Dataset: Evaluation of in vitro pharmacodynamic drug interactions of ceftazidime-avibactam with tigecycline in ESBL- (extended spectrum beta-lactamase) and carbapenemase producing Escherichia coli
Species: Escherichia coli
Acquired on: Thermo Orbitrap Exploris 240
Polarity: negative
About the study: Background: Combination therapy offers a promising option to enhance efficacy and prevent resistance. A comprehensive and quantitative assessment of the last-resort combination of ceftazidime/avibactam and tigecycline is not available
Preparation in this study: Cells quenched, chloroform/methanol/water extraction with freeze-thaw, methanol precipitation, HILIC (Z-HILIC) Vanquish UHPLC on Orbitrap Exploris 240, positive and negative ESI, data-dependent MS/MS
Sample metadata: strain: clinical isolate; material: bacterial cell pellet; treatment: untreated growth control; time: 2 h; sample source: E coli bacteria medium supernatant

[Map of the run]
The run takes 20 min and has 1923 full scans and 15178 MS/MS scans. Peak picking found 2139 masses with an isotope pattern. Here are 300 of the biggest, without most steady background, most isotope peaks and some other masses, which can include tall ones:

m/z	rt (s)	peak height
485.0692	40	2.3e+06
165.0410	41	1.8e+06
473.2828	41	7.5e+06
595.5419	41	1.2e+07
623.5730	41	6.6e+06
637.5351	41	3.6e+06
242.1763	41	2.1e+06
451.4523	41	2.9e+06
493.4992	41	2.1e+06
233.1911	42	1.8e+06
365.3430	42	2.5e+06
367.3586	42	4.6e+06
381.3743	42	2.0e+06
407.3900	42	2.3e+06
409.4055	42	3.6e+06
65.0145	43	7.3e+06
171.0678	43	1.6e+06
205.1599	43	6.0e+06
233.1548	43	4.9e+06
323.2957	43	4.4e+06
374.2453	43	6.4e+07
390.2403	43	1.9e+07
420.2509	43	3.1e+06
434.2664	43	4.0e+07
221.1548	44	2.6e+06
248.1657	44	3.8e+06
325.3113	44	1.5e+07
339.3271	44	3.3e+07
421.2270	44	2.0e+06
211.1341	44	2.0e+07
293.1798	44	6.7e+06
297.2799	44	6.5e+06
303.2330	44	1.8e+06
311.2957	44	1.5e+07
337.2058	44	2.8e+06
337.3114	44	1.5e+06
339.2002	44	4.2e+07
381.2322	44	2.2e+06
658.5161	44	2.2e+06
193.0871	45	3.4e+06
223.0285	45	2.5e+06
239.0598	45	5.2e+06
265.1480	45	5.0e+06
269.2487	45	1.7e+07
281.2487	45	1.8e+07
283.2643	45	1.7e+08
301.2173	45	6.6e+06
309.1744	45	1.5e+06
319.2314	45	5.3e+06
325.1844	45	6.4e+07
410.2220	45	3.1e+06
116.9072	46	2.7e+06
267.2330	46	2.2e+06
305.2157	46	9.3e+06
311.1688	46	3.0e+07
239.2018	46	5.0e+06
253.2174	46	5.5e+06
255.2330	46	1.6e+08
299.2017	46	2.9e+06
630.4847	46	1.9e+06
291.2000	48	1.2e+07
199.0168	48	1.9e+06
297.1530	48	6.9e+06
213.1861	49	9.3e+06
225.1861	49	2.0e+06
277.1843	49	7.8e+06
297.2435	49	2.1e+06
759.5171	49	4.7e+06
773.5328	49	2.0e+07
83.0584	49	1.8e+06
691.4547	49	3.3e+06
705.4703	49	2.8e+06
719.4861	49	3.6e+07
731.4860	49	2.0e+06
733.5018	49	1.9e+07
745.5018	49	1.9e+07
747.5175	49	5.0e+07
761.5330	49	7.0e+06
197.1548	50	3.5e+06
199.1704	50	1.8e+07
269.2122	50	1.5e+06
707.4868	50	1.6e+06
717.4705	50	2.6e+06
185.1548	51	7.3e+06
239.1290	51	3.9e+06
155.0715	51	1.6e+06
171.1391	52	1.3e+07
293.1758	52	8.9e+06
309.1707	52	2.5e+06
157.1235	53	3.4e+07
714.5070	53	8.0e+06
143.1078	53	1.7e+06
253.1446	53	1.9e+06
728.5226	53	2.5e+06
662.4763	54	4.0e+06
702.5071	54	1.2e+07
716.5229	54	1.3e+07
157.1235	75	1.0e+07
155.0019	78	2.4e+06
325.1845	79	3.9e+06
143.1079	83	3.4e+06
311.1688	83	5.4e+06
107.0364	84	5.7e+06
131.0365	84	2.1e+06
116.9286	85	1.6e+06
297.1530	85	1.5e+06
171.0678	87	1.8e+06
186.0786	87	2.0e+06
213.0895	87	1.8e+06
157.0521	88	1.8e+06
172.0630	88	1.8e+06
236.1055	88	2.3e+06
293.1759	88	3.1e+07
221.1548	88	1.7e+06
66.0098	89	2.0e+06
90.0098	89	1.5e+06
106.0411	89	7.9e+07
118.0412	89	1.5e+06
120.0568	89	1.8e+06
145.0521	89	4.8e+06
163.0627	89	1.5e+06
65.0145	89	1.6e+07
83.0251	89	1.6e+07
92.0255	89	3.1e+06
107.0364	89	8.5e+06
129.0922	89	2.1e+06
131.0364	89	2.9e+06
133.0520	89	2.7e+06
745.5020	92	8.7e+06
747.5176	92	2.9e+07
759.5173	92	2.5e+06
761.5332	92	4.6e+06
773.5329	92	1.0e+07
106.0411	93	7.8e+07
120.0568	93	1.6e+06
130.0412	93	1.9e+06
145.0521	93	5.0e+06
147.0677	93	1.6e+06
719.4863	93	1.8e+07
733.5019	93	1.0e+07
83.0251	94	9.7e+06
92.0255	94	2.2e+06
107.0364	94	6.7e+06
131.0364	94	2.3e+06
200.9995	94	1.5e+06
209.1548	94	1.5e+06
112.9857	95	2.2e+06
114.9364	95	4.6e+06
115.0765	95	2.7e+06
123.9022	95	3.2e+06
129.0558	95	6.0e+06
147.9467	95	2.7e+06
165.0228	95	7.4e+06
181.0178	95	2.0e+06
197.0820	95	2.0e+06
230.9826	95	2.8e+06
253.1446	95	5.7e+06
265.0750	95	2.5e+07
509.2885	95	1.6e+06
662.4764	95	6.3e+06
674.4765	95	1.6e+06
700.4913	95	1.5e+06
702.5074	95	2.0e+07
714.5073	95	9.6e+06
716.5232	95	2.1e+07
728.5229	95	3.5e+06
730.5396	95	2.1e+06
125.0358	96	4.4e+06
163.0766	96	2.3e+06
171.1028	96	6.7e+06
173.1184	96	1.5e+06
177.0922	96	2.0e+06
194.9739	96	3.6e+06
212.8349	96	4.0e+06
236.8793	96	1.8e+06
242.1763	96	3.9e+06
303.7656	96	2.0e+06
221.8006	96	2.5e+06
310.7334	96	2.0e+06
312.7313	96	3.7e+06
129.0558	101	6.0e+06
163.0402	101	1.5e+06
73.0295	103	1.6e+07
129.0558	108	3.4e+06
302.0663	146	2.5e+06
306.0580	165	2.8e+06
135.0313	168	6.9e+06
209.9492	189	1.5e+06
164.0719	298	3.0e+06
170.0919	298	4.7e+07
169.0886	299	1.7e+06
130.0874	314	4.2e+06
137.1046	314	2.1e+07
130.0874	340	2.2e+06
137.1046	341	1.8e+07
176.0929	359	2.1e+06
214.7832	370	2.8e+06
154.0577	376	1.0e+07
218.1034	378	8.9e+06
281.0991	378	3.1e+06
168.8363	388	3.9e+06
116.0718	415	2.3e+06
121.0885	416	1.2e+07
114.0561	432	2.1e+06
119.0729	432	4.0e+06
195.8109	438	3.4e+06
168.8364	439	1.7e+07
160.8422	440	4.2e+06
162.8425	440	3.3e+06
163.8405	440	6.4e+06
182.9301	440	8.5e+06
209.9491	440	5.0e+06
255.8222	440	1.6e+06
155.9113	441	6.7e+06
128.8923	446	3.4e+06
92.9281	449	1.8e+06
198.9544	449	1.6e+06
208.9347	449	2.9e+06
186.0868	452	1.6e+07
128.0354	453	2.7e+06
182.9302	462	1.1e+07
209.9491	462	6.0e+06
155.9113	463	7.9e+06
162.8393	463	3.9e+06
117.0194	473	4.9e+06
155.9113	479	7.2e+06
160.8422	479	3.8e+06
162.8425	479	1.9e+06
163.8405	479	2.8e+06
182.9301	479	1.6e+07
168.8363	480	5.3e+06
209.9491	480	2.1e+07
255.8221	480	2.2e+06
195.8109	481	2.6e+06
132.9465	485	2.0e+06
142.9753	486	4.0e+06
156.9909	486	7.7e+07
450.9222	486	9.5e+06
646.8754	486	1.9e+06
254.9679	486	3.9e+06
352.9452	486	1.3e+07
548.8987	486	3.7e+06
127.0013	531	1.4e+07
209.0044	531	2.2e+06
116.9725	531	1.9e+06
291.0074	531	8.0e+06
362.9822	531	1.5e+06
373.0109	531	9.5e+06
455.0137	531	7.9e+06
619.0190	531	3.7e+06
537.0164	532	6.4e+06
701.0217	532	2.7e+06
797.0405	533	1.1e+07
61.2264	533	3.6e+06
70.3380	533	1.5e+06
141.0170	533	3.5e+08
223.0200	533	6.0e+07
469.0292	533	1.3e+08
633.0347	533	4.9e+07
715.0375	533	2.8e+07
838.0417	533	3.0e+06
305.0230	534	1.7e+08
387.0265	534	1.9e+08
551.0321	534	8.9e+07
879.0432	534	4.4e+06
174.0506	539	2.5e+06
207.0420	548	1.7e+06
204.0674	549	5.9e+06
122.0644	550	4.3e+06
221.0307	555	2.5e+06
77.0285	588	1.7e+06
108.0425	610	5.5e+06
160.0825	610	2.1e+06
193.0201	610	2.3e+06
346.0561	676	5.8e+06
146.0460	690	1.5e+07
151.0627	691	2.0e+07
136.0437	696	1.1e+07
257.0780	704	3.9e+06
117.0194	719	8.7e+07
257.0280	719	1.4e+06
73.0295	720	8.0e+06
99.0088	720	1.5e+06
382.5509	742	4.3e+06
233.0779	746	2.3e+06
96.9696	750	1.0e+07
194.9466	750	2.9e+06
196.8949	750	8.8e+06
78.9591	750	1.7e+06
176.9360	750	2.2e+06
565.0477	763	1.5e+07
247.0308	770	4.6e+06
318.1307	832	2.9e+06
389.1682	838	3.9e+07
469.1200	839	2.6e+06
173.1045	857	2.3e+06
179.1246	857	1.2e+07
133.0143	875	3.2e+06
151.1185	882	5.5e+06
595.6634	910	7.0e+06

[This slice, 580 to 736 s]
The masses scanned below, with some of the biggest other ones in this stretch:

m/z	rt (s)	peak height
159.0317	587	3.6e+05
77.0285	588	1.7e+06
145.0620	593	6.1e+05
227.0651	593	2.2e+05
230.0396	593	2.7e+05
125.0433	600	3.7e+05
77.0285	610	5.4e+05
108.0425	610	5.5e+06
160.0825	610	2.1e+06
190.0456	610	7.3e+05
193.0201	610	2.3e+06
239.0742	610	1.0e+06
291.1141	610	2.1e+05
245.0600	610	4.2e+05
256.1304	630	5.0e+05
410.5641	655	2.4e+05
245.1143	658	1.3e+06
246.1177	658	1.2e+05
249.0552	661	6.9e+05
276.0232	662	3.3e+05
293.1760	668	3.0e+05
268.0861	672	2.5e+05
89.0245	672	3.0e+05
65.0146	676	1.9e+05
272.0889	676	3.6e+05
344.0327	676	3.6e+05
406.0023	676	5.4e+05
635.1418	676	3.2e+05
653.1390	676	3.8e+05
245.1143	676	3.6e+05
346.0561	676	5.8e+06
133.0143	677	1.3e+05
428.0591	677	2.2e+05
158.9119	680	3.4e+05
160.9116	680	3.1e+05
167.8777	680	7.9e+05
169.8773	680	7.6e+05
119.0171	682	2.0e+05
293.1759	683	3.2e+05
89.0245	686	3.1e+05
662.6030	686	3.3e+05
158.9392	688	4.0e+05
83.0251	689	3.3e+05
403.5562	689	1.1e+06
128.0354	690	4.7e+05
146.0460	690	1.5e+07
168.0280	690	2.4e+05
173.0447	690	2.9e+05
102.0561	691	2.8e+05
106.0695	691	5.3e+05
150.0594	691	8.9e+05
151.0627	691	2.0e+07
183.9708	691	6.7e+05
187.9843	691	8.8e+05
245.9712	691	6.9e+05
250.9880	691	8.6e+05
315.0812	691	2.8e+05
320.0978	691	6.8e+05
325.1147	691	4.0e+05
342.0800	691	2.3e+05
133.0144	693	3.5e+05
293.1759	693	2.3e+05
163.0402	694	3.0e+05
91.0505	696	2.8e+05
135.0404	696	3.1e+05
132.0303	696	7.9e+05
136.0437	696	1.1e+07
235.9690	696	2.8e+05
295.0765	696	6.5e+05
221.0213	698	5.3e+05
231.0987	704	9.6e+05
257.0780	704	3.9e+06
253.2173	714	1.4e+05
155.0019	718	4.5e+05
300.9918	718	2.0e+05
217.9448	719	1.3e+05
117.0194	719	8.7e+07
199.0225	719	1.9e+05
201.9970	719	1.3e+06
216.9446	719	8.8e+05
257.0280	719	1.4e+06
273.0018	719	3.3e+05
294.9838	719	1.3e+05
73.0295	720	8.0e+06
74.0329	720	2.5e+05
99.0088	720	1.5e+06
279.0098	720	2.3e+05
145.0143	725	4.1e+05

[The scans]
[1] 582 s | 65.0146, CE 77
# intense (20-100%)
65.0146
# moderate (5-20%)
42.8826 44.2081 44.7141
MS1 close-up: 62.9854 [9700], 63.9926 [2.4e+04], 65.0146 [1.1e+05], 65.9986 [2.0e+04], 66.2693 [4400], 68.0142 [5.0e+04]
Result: Best ion formula, uncertain: C3HN2-. This scan alone may not settle the call.

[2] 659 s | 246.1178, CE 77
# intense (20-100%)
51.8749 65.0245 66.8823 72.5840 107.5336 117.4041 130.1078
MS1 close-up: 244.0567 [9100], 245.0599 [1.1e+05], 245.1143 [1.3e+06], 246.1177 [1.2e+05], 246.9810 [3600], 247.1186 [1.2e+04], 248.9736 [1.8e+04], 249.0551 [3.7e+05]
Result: Ion formula C10H17N2O5-; adduct and structure open. What was isolated is the M+1 isotope of that ion.

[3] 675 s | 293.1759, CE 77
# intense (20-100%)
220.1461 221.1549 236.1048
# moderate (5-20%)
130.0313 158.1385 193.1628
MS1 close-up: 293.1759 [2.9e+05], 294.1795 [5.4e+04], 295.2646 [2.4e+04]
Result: Ion C17H25O4-, likely [M-H]- of C17H26O4; structure open. Estimated probability 0.96.
Ranked candidates for C17H26O4 [M-H]-: 36% CC(C)(C)C1=CC(O)(CCC(=O)O)C=C(C(C)(C)C)C1=O | 4% CCOC(=O)C1=CC(O)(C(C)(C)C)C(=O)C(C(C)(C)C)=C1 | 4% (3,5-ditert-butyl-4-hydroxyphenyl) 3-hydroxypropanoate, CC(C)(C)c1cc(OC(=O)CCO)cc(C(C)(C)C)c1O | 56% other

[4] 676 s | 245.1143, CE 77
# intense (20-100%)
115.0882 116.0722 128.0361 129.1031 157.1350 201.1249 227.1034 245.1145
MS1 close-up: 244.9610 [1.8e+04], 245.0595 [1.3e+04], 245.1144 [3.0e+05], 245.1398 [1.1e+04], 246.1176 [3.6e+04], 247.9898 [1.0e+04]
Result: Assigned ions: 201.1249 C9H17N2O3-, 116.0722 C5H10NO2-. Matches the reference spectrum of Val-Glu. Formula C10H18N2O5, ion [M-H]-, structure CC(C)C(N)C(=O)NC(CCC(=O)O)C(=O)O.

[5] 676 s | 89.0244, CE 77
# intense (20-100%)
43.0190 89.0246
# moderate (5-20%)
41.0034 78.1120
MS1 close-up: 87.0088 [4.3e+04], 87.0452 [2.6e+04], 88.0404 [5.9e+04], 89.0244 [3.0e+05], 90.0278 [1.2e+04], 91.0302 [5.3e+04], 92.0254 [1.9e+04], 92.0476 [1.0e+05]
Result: Fragment formulas: 43.0190 C2H3O-, 41.0034 C2HO-. Ion formula C3H5O3-; adduct and structure open. Estimated probability 1.00.

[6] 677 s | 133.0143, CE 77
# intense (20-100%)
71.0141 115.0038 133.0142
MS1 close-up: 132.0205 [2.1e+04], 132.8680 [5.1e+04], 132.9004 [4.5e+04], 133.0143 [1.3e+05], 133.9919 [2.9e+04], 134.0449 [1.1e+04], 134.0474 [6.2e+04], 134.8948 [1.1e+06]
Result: Ion formula C4H5O5-; adduct and structure open. Estimated probability 1.00.

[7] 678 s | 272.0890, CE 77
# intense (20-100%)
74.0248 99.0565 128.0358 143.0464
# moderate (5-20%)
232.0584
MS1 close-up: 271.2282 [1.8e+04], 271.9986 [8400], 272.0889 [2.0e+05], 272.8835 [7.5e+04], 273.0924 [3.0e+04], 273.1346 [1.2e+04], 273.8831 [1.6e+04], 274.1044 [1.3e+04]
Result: Peaks explained: 232.0584 C7H10N3O6-, 143.0464 C5H7N2O3-, 128.0358 C5H6NO3-, 99.0565 C4H7N2O-, 74.0248 C2H4NO2-. Ion formula C10H14N3O6-; adduct and structure open. Estimated probability 0.99.

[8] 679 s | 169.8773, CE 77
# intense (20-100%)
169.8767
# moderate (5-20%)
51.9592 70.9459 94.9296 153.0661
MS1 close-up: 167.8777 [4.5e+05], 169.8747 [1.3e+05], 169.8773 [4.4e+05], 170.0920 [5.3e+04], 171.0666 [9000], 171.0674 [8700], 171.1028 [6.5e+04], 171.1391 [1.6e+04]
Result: Likely inorganic or metal-containing ion. Estimated probability 0.65.

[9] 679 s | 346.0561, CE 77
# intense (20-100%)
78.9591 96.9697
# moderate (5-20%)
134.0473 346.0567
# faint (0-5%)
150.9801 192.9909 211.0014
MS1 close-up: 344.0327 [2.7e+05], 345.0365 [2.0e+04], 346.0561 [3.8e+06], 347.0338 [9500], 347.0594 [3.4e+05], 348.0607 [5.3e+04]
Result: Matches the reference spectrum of adenosine 5'-monophosphate. Formula C10H14N5O7P, ion [M-H]-, structure Nc1ncnc2c1ncn2C1OC(COP(=O)(O)O)C(O)C1O. Alternative with the same formula: 3'-AMP (Nc1ncnc2c1ncn2C1OC(CO)C(OP(=O)(O)O)C1O).

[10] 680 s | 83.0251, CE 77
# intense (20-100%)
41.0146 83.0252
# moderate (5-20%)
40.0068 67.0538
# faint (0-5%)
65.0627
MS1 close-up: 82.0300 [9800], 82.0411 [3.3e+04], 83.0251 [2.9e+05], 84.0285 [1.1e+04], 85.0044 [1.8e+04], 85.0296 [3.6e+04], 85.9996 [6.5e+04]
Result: Ion formula C3H3N2O-; adduct and structure open. Estimated probability 1.00.

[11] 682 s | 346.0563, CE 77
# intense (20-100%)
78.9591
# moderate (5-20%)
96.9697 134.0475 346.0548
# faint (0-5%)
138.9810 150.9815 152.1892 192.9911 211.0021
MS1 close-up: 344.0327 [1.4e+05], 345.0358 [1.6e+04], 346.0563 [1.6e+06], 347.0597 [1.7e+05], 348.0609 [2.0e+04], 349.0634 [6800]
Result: Level 2: adenosine 5'-monophosphate | C10H14N5O7P | [M-H]- | Nc1ncnc2c1ncn2C1OC(COP(=O)(O)O)C(O)C1O The isomer 3'-AMP (Nc1ncnc2c1ncn2C1OC(CO)C(OP(=O)(O)O)C1O) fits about as well.

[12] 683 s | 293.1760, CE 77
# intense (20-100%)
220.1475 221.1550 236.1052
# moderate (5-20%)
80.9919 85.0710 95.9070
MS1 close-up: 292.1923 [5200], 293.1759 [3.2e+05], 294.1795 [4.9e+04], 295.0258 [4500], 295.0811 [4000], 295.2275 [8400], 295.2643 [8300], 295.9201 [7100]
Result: The ion is best explained as C17H25O4-.

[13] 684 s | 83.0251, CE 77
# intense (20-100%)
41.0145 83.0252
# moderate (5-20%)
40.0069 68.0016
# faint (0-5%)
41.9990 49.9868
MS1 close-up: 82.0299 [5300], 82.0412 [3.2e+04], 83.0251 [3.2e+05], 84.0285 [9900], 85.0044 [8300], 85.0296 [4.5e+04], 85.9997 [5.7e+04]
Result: Ion C3H3N2O-, likely [M-H]- of C3H4N2O; structure open. Estimated probability 0.97.
Ranked candidates for C3H4N2O [M-H]-: 43% N-cyanoacetamide, CC(=O)NC#N | 57% other

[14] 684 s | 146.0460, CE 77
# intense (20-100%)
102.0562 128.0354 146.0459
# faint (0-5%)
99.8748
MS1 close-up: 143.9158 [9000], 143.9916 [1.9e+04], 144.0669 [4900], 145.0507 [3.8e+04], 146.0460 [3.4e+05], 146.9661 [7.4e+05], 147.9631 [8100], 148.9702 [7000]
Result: Ion C5H8NO4-, likely [M-H]- of C5H9NO4; structure open. Estimated probability 0.98.
Ranked candidates for C5H9NO4 [M-H]-: 14% glutamic acid, NC(CCC(=O)O)C(=O)O | 6% threo-beta-Methylaspartic acid, CC(C(=O)O)C(N)C(=O)O | 80% other

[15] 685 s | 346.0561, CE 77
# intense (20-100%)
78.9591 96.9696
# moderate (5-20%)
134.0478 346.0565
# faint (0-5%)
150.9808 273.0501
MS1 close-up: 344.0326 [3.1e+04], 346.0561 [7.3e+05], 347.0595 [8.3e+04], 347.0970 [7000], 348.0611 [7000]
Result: Ion formula C10H13N5O7P-; adduct and structure open. Estimated probability 1.00. Class: Purine nucleotides.

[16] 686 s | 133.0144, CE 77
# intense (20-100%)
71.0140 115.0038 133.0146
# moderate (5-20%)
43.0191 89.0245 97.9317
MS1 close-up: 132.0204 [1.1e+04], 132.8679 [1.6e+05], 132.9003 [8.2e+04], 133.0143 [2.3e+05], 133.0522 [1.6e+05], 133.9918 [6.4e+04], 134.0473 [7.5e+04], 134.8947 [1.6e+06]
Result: Peaks explained: 115.0038 C4H3O4-, 71.0140 C3H3O2-. Ion formula C4H5O5-; adduct and structure open. Estimated probability 1.00.

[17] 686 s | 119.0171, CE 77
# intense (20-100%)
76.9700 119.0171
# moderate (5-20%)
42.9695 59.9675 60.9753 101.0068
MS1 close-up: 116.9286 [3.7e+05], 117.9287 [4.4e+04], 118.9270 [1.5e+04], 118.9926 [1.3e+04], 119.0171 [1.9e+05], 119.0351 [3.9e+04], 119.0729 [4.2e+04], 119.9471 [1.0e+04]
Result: Assigned ions: 101.0068 C4H5OS-, 76.9700 CHO2S-, 60.9753 CHOS-. Best ion formula, uncertain: C4H7O2S-. Estimated probability 0.51.

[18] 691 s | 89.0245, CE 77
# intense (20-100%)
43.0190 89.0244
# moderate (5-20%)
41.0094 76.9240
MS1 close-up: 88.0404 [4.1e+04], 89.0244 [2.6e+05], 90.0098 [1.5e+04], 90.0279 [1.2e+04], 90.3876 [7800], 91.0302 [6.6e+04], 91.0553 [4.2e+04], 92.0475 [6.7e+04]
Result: Ion formula C3H5O3-; adduct and structure open. Estimated probability 1.00.

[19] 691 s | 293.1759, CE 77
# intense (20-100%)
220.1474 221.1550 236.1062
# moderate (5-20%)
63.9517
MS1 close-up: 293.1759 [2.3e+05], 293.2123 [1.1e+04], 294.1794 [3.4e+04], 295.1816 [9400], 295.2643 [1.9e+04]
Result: Ion C17H25O4-, likely [M-H]- of C17H26O4; structure open. Estimated probability 0.97.
Ranked candidates for C17H26O4 [M-H]-: 36% CC(C)(C)C1=CC(O)(CCC(=O)O)C=C(C(C)(C)C)C1=O | 4% CCOC(=O)C1=CC(O)(C(C)(C)C)C(=O)C(C(C)(C)C)=C1 | 4% (3,5-ditert-butyl-4-hydroxyphenyl) 3-hydroxypropanoate, CC(C)(C)c1cc(OC(=O)CCO)cc(C(C)(C)C)c1O | 56% other

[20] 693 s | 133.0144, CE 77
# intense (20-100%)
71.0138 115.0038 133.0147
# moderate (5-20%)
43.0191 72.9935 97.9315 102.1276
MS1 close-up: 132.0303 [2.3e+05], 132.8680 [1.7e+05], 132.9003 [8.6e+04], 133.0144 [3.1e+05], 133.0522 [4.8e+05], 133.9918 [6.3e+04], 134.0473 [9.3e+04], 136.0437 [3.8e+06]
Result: Ion formula C4H5O5-; adduct and structure open. Estimated probability 1.00.

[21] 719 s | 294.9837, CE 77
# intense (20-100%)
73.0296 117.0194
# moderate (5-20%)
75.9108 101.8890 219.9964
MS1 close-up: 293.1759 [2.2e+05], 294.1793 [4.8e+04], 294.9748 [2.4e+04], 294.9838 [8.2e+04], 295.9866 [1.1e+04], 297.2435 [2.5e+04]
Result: Not annotated.

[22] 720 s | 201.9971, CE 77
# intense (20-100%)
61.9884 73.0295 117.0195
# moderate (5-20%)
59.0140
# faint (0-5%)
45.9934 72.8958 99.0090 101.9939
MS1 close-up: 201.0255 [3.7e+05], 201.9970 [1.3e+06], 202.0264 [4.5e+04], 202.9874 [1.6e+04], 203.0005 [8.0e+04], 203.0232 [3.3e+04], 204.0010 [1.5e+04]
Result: No confident match or formula.

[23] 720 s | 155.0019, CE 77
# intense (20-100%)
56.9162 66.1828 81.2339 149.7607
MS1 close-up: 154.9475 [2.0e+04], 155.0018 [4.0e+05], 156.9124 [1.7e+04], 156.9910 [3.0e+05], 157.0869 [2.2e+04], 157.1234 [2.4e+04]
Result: Best ion formula, uncertain: C3H7O5S-. This scan alone may not settle the call. Some main peaks are unassigned, so the spectrum may be mixed.

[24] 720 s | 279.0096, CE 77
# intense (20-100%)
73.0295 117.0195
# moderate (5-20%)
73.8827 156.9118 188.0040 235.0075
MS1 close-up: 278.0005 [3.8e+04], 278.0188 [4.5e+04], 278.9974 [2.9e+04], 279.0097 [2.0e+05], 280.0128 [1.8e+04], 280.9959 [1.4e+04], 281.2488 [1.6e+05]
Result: Ranked ion formulas (unconfirmed): C7H7N2O10- 0.09.

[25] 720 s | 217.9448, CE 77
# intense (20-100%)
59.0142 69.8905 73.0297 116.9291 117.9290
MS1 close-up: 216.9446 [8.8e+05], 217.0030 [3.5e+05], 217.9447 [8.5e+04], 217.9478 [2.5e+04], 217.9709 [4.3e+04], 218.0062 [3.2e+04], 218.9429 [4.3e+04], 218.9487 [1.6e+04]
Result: Likely inorganic or metal-containing ion. This scan alone may not settle the call. Estimated probability 0.78. The spectrum may be mixed.

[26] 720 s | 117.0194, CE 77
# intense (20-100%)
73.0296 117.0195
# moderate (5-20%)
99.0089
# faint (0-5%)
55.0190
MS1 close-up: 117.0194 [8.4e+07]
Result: Precursor loses H2O to 99.0089, CO2 to 73.0296. Tentatively Succinic acid, O=C(O)CCC(=O)O or a related isomer (C4H6O4, [M-H]-). Estimated probability 0.62.
Ranked candidates for C4H6O4 [M-H]-: 44% Succinic acid, O=C(O)CCC(=O)O | 56% other

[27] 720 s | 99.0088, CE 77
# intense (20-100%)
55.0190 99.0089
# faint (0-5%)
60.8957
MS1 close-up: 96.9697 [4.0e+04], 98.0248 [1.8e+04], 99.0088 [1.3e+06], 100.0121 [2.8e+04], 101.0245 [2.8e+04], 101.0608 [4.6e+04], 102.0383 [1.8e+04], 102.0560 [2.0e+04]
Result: Comes out with scan 26, which has this ion among its fragments, so it may be a piece broken off in the ion source. Going by this scan only: Precursor loses CO2 to 55.0190. Ion C4H3O3-, likely [M-H]- of C4H4O3; structure open. This scan alone may not settle the call. Estimated probability 0.88.
Ranked candidates for C4H4O3 [M-H]-: 31% Succinic anhydride, O=C1CCC(=O)O1 | 69% other

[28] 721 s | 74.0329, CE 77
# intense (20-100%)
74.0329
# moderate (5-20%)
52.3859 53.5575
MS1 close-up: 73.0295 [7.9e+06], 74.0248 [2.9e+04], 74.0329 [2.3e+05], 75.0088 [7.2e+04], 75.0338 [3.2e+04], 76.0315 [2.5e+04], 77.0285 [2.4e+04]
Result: Ion formula C3H5O2-; adduct and structure open. What was isolated is the M+1 isotope of that ion.

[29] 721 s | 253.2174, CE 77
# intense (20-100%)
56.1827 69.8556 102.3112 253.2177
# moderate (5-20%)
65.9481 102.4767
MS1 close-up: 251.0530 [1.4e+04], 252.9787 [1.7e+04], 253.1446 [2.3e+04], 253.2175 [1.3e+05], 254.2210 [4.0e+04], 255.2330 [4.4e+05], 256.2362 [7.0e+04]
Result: Ion formula C16H29O2-; adduct and structure open. This scan alone may not settle the call.

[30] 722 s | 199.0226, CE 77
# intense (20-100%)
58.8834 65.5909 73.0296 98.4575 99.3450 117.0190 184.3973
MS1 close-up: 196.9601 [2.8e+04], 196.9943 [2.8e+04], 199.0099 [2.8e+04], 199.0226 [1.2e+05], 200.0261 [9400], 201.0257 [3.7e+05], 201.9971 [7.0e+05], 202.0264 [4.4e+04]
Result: Appears at about the same time as scan 26, and the two masses fit one molecule, C4H6O4, as [M-H]- there and [M-H+CH3COONa]- here. So this ion is probably C6H8NaO6-.

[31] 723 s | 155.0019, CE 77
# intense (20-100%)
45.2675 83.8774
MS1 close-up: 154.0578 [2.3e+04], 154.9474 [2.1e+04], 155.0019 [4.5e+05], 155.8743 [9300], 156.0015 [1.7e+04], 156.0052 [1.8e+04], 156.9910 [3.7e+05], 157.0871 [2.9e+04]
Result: Best ion formula, uncertain: C3H7O5S-. This scan alone may not settle the call.

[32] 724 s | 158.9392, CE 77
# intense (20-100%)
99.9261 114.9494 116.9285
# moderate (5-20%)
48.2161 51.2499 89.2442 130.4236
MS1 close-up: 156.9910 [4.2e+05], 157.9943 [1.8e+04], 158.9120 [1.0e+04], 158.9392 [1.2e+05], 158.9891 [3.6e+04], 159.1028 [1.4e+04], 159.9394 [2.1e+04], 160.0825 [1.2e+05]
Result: Likely metal adduct ion. Estimated probability 0.82.

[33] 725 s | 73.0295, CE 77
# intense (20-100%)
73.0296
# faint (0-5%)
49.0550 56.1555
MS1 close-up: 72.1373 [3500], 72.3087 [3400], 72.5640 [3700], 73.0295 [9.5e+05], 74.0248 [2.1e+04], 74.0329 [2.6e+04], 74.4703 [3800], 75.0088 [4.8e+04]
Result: Comes out with scan 26, which has this ion among its fragments, so it may be a piece formed before the scan. Going by this scan only: Ion formula C3H5O2-; adduct and structure open. May be an in-source fragment.

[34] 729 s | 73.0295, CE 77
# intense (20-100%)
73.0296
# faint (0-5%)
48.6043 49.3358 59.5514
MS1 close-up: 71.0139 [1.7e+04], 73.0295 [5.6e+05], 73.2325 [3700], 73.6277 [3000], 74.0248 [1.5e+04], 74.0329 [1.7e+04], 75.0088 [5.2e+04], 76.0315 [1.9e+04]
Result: Comes out with scan 26, which has this ion among its fragments, so it may be a piece formed before the scan. Going by this scan only: Ion formula C3H5O2-; adduct and structure open. This scan alone may not settle the call.

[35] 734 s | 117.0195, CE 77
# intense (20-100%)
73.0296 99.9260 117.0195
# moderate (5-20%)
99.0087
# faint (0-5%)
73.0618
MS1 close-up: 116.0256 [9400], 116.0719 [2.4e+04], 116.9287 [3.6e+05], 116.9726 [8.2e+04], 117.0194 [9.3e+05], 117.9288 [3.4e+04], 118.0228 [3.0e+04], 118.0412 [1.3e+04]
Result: Precursor loses CO2 to 73.0296. Tentatively Succinic acid, O=C(O)CCC(=O)O (C4H6O4, [M-H]-). Estimated probability 0.60.
Ranked candidates for C4H6O4 [M-H]-: 60% Succinic acid, O=C(O)CCC(=O)O | 40% other

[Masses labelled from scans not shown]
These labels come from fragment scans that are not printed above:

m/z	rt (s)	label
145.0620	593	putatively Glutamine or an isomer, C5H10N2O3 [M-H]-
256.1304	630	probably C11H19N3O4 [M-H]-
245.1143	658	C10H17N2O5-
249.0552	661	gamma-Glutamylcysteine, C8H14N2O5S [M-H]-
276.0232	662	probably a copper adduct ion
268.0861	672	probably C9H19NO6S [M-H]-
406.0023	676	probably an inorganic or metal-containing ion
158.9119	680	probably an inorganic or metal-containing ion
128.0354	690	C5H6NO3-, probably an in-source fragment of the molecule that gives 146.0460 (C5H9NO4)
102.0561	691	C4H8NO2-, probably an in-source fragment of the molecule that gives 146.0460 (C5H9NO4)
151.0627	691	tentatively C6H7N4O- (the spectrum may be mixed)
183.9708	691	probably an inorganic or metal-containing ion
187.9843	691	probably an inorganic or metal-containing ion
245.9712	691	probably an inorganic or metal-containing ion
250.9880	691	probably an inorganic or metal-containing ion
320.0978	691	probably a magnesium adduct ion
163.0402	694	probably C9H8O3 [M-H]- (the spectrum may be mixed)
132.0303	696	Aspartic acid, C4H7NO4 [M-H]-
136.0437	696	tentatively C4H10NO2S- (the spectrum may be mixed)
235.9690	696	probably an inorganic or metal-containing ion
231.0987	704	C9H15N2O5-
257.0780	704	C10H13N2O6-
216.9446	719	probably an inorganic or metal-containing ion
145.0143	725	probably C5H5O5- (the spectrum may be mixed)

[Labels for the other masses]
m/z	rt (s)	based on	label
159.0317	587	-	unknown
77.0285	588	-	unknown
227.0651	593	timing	probably [M-H+CH3COONa]- of the molecule that gives 145.0620 (putatively Glutamine or an isomer)
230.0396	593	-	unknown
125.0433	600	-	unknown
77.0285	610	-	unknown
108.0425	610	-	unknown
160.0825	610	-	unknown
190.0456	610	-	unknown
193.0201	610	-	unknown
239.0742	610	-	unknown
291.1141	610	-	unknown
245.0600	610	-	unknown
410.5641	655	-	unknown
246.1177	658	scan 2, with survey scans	probably an isotope peak of 245.1143
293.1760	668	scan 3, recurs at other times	probably C17H26O4 [M-H]- (perhaps background, or a peak's tail)
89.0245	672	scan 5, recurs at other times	C3H5O3- (perhaps background, or a peak's tail)
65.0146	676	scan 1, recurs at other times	tentatively C3HN2- (perhaps background, or a peak's tail)
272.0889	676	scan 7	C10H14N3O6-
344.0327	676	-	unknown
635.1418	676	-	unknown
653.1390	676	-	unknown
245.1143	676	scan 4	putatively Val-Glu, C10H18N2O5 [M-H]-
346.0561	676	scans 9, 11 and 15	putatively adenosine 5'-monophosphate or an isomer, C10H14N5O7P [M-H]-
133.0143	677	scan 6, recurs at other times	C4H5O5- (perhaps background, or a peak's tail)
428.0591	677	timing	probably [M-H+CH3COONa]- of the molecule that gives 346.0561 (putatively adenosine 5'-monophosphate or an isomer)
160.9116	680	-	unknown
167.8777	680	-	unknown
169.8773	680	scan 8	probably an inorganic or metal-containing ion
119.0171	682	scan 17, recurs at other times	tentatively C4H7O2S- (perhaps background, or a peak's tail)
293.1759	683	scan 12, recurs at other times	C17H25O4- (perhaps background, or a peak's tail)
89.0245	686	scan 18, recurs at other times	C3H5O3- (perhaps background, or a peak's tail)
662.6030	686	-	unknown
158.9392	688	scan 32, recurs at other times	probably a metal adduct ion (perhaps background, or a peak's tail)
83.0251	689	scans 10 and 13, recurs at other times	probably C3H4N2O [M-H]- (perhaps background, or a peak's tail)
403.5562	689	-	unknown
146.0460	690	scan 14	probably C5H9NO4 [M-H]-
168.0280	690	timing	probably [M+Na-2H]- of the molecule that gives 146.0460 (C5H9NO4)
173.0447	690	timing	probably [M+Na-2H]- of the molecule that gives 151.0627 (tentatively C6H8N4O)
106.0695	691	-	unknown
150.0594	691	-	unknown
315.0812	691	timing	probably [2M+Na-2H]- of the molecule that gives 146.0460 (C5H9NO4)
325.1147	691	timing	probably [2M+Na-2H]- of the molecule that gives 151.0627 (tentatively C6H8N4O)
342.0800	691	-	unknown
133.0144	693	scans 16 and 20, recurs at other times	C4H5O5- (perhaps background, or a peak's tail)
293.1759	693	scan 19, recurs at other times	probably C17H26O4 [M-H]- (perhaps background, or a peak's tail)
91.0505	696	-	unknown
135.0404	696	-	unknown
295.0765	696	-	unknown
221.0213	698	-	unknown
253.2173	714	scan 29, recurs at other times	probably C16H29O2- (perhaps background, or a peak's tail)
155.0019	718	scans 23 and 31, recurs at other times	tentatively C3H7O5S- (the spectrum may be mixed) (perhaps background, or a peak's tail)
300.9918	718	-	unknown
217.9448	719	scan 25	probably an inorganic or metal-containing ion
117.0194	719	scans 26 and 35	tentatively Succinic acid or an isomer, C4H6O4 [M-H]-
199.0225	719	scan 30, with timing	probably [M-H+CH3COONa]- of the molecule that gives 117.0194 (tentatively Succinic acid or an isomer)
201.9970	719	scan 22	unknown
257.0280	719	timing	probably [2M+Na-2H]- of the molecule that gives 117.0194 (tentatively Succinic acid or an isomer)
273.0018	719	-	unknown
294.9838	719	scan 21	unknown
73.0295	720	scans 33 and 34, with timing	C3H5O2-, probably an in-source fragment of the molecule that gives 117.0194 (tentatively Succinic acid or an isomer)
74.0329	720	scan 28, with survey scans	probably an isotope peak of 73.0295
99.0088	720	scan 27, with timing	C4H3O3-, probably an in-source fragment of the molecule that gives 117.0194 (tentatively Succinic acid or an isomer)
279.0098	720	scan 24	unknown

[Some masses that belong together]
- At 593 s, 2 masses probably come from one molecule, putatively Glutamine or an isomer (C5H10N2O3): 145.0620 [M-H]- and 227.0651 [M-H+CH3COONa]-.
- At 676 s, 2 masses probably come from one molecule, putatively adenosine 5'-monophosphate or an isomer (C10H14N5O7P): 346.0561 [M-H]- and 428.0591 [M-H+CH3COONa]-.
- At 690 s, 5 masses probably come from one molecule, C5H9NO4: 146.0460 [M-H]-, 168.0280 [M+Na-2H]-, 315.0812 [2M+Na-2H]-, 102.0561 fragment and 128.0354 fragment.
- At 691 s, 3 masses probably come from one molecule, C6H8N4O: 151.0627 [M-H]-, 173.0447 [M+Na-2H]- and 325.1147 [2M+Na-2H]-.
- At 719 s, 5 masses probably come from one molecule, tentatively Succinic acid or an isomer (C4H6O4): 117.0194 [M-H]-, 199.0225 [M-H+CH3COONa]-, 257.0280 [2M+Na-2H]-, 73.0295 fragment and 99.0088 fragment.